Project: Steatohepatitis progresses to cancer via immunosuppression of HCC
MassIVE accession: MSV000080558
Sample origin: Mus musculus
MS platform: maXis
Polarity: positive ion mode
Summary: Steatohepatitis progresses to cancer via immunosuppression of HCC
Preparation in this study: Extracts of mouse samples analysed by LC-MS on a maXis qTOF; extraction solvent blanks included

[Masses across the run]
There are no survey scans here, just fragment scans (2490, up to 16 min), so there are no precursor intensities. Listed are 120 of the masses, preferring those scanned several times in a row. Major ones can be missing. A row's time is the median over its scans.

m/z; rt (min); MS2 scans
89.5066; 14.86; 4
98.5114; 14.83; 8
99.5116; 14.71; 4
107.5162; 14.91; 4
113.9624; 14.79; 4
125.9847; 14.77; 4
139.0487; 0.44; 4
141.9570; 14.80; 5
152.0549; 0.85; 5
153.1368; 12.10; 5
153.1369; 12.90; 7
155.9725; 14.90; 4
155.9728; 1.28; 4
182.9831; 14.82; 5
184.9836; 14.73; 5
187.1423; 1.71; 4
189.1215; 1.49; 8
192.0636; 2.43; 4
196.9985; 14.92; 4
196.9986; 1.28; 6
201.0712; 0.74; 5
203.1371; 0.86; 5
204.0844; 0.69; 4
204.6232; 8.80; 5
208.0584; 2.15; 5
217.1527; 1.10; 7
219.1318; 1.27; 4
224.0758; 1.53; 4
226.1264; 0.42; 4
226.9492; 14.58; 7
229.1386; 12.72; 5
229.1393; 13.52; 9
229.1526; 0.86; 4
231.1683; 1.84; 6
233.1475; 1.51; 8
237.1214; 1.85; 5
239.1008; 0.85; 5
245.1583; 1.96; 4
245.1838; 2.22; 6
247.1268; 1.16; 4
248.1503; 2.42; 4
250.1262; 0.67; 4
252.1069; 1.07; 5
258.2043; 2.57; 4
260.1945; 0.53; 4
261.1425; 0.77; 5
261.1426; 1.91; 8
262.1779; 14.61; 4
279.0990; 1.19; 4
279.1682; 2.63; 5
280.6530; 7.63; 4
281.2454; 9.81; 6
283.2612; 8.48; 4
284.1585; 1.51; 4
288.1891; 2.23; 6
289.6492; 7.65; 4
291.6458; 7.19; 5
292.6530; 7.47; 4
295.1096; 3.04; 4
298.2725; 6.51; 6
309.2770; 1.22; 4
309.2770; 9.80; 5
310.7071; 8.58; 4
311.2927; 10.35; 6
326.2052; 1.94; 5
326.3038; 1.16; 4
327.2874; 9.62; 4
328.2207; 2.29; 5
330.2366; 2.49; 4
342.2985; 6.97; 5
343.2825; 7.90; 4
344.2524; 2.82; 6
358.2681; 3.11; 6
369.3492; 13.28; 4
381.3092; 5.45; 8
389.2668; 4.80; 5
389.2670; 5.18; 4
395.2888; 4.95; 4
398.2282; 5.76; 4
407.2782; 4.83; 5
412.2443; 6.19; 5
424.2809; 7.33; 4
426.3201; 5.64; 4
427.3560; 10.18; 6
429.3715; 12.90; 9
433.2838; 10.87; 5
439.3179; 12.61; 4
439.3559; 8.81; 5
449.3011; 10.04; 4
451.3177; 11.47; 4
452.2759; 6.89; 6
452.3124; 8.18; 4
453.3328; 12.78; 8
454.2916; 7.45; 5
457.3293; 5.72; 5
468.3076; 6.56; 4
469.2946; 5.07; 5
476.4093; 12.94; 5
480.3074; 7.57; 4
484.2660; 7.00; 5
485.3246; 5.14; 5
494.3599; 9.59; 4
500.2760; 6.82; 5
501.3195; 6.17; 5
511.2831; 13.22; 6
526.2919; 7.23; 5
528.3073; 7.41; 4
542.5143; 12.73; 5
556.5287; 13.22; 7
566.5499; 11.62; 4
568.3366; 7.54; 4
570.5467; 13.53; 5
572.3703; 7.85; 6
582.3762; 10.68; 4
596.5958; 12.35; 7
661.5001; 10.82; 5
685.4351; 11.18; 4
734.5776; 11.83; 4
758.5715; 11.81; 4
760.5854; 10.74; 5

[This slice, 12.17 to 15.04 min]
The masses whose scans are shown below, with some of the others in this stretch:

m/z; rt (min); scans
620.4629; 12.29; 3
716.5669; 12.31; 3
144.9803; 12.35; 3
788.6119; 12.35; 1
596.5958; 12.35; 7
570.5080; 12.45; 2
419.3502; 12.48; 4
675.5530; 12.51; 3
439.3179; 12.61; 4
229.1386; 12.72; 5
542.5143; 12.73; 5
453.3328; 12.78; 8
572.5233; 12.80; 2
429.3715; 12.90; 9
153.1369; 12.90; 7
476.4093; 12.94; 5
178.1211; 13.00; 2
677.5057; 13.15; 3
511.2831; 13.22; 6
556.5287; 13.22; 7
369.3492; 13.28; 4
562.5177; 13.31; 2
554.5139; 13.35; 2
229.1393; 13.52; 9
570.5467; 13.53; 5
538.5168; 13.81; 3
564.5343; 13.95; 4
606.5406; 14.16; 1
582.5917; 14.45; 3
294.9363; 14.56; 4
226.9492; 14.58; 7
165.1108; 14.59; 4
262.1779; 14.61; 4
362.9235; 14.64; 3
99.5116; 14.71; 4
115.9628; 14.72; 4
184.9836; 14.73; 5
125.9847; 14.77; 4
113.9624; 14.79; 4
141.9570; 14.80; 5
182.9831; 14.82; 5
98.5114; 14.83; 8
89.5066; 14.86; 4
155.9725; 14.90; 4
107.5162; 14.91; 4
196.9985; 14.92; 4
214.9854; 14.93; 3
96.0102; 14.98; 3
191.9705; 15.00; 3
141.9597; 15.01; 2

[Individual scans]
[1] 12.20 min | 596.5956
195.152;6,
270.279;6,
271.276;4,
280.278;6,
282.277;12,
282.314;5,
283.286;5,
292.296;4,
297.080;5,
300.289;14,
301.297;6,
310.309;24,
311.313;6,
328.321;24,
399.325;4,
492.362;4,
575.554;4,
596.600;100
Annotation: Tentative formulas, best first: C38H78NO3+, score 0.62. The first would be C38H77NO3 as [M+H]+. Under C38H78NO3+: fragment formulas: 328.321 C20H42NO2+, 310.309 C20H40NO+, 300.289 C18H38NO2+, 292.296 C20H38N+, 282.314 C19H40N+, 282.277 C18H36NO+. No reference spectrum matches.

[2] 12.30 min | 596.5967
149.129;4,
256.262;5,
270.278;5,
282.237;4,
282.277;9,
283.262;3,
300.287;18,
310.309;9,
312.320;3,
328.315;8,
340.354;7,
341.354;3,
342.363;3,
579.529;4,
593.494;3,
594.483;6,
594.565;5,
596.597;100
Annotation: Tentatively the lipid Cer 38:0;O2 (C38H77NO3, [M+H]+).

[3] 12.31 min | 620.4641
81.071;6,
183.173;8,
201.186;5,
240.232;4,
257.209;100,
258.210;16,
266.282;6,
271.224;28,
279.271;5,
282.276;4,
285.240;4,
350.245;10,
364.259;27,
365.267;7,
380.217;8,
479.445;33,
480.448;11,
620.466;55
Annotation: Losses from the precursor: C2H8NO4P to 479.445. Tentative formulas, best first: C33H67NO7P+, score 0.50; C40H62NO4+, score 0.18. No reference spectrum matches. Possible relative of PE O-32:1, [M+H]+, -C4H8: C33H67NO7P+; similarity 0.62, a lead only.

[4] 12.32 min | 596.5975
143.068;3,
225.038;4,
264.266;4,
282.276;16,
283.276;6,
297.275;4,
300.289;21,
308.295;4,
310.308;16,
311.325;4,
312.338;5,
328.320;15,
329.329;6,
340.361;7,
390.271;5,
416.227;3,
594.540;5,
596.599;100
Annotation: Tentative formulas, best first: C38H78NO3+, score 0.59. The first would be C38H77NO3 as [M+H]+. Under C38H78NO3+: peaks explained: 328.320 C20H42NO2+, 310.308 C20H40NO+, 300.289 C18H38NO2+, 297.275 C19H37O2+, 282.276 C18H36NO+, 264.266 C18H34N+, 143.068 C7H11O3+. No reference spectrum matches.

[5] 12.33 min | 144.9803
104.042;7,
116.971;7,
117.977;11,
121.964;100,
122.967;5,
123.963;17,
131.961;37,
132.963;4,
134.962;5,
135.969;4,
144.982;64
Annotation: Likely inorganic or metal-containing ion. Estimated probability 0.80.

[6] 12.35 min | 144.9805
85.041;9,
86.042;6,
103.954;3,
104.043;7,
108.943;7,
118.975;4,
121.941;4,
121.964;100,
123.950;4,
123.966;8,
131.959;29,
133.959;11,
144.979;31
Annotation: Likely inorganic or metal-containing ion. A better scan would help confirm this. Estimated probability 0.71.

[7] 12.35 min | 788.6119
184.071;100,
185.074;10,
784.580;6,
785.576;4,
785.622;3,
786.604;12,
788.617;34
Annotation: Lipid: PC 36:1 (C44H86NO8P, [M+H]+).
Assigned peaks:
- 184.071 = C5H15NO4P+
- 788.617 = C44H87NO8P+ precursor

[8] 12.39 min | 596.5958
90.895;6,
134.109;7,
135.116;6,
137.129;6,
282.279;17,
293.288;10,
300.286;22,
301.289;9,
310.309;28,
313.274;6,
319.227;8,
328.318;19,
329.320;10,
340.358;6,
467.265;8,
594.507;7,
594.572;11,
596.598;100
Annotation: Ion formula probably C38H78NO3+.

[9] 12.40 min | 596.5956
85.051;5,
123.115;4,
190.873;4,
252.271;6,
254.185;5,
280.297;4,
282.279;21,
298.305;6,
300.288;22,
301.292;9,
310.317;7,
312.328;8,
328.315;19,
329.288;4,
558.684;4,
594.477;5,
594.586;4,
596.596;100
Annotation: Ion formula probably C38H78NO3+. A better scan would help confirm this.

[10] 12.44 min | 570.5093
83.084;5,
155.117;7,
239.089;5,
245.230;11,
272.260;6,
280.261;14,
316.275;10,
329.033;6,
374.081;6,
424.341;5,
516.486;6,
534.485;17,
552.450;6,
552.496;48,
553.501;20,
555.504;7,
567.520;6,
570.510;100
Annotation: Losses from the precursor: H2O to 552.496, 2 H2O to 534.485. Tentative formulas, best first: C34H68NO5+, score 0.92. The first would be C34H67NO5 as [M+H]+. Under C34H68NO5+: fragment formulas: 552.496 C34H66NO4+, 534.485 C34H64NO3+, 280.261 C18H34NO+, 83.084 C6H11+. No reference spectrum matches.

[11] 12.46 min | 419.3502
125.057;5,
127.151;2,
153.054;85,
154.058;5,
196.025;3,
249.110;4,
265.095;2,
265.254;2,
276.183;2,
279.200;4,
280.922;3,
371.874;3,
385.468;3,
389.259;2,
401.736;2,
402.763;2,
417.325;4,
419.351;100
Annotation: Likely formula C27H46O3 ([M+H]+, ion C27H47O3+). A better scan would help confirm this. Estimated probability 0.76.
Assigned peaks:
- 153.054 = C8H9O3+
- 419.351 = C27H47O3+ precursor

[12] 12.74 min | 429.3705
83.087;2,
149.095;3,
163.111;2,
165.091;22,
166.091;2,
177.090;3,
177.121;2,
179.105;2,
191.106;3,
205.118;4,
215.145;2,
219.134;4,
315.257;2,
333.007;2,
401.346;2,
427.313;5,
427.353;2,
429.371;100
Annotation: Composition C29H49O2+; not identified further. Estimated probability 0.97.
Assigned peaks:
- 149.095 = C10H13O+
- 163.111 = C11H15O+
- 165.091 = C10H13O2+
- 177.090 = C11H13O2+
- 179.105 = C11H15O2+
- 191.106 = C12H15O2+
- 429.371 = C29H49O2+ precursor

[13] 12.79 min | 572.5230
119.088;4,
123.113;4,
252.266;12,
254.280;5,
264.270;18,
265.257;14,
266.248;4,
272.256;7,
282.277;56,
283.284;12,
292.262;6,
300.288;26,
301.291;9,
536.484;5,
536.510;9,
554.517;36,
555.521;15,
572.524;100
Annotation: Likely formula C34H69NO5 ([M+H]+, ion C34H70NO5+). Estimated probability 0.94.
Assigned peaks:
- 252.266 = C17H34N+
- 272.256 = C16H34NO2+
- 282.277 = C18H36NO+
- 292.262 = C19H34NO+
- 300.288 = C18H38NO2+
- 572.524 = C34H70NO5+ precursor

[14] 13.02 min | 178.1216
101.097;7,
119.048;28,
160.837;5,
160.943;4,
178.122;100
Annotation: Composition C11H16NO+; not identified further. Estimated probability 0.97.
Assigned peaks:
- 119.048 = C8H7O+ (loss of C3H9N)
- 178.122 = C11H16NO+ precursor

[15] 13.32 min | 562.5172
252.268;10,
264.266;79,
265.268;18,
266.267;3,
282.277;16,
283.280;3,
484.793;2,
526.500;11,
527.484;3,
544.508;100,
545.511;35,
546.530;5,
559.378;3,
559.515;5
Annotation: The fragments point to ceramide: Cer 18:1;O2/18:2, C36H67NO3, [M+H]+.
Assigned peaks:
- 252.268 = C17H34N+
- 264.266 = C18H34N+
- 282.277 = C18H36NO+
- 544.508 = C36H66NO2+ (loss of H2O)

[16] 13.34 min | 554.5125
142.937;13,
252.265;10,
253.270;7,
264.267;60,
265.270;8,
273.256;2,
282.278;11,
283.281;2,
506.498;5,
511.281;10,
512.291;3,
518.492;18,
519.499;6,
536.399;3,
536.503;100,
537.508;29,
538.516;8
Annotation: Likely formula C34H67NO4 ([M+H]+, ion C34H68NO4+). Estimated probability 0.98. Class: Organooxygen compounds.
Assigned peaks:
- 252.265 = C17H34N+
- 264.267 = C18H34N+
- 282.278 = C18H36NO+
- 518.492 = C34H64NO2+ (loss of 2 H2O)
- 536.503 = C34H66NO3+ (loss of H2O)

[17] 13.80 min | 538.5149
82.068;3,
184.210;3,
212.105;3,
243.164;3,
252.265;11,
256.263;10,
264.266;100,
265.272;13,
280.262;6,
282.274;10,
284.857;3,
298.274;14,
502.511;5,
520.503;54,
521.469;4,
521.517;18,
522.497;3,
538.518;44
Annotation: ceramide; Cer 18:1;O2/16:0; C34H67NO3; [M+H]+.
Assigned peaks:
- 252.265 = C17H34N+
- 264.266 = C18H34N+
- 280.262 = C18H34NO+
- 520.503 = C34H66NO2+ (loss of H2O)
- 538.518 = C34H68NO3+ precursor

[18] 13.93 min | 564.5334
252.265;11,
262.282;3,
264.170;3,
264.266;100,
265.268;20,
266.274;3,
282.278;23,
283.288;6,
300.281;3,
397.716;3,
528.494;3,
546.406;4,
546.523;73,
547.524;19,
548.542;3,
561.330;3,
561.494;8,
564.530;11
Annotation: Lipid: Cer 18:1;O2/18:1 (C36H69NO3, [M+H]+).
Assigned peaks:
- 252.265 = C17H34N+
- 264.266 = C18H34N+
- 282.278 = C18H36NO+
- 546.523 = C36H68NO2+ (loss of H2O)
- 564.530 = C36H70NO3+ precursor

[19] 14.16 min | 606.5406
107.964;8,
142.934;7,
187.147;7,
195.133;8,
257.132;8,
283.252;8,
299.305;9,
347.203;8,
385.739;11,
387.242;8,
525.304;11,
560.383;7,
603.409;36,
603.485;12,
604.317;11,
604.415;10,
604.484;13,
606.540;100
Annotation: Composition C36H73NNaO4+; not identified further. This ion alone may not settle the call.

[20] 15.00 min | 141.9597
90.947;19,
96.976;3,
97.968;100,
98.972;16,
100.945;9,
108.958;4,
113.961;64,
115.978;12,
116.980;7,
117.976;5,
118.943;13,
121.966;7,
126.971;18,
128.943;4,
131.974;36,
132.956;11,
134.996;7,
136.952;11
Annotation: Likely inorganic or metal-containing ion. Estimated probability 0.80.

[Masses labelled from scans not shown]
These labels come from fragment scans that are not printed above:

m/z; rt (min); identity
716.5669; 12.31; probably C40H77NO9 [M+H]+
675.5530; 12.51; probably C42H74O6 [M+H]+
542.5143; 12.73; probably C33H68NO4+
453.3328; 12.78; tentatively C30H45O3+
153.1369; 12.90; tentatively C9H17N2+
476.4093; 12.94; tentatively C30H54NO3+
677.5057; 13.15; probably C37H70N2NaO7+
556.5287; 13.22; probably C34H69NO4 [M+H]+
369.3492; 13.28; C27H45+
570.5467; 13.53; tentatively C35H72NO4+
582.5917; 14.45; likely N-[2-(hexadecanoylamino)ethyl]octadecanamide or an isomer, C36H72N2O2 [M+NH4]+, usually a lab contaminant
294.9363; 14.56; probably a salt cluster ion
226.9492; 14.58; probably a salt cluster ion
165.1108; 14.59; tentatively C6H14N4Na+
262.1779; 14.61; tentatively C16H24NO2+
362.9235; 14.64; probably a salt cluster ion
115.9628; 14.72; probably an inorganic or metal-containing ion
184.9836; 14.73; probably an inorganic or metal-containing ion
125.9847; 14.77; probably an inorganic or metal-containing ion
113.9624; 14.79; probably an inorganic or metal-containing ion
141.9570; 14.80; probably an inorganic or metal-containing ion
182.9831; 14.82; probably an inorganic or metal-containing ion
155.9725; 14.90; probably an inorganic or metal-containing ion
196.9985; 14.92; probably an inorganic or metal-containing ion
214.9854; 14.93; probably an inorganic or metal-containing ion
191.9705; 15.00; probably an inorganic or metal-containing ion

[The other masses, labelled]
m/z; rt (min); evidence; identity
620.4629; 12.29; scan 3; unknown
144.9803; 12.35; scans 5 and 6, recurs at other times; probably an inorganic or metal-containing ion (perhaps background, or a peak's tail)
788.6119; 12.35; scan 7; PC 36:1, C44H86NO8P [M+H]+
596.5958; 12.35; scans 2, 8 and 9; tentatively Cer 38:0;O2, C38H77NO3 [M+H]+
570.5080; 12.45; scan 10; unknown
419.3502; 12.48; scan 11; probably C27H46O3 [M+H]+
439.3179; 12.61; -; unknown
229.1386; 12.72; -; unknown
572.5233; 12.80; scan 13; probably C34H69NO5 [M+H]+
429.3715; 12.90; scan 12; C29H49O2+
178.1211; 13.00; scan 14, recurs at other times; C11H16NO+ (perhaps background, or a peak's tail)
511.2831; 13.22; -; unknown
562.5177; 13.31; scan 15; Cer 18:1;O2/18:2, C36H67NO3 [M+H]+
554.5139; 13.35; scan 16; probably C34H67NO4 [M+H]+
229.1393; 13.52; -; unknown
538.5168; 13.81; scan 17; Cer 18:1;O2/16:0, C34H67NO3 [M+H]+
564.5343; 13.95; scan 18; Cer 18:1;O2/18:1, C36H69NO3 [M+H]+
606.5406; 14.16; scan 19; probably C36H73NNaO4+
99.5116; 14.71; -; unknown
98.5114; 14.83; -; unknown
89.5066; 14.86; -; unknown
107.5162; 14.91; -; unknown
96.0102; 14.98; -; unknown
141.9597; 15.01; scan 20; probably an inorganic or metal-containing ion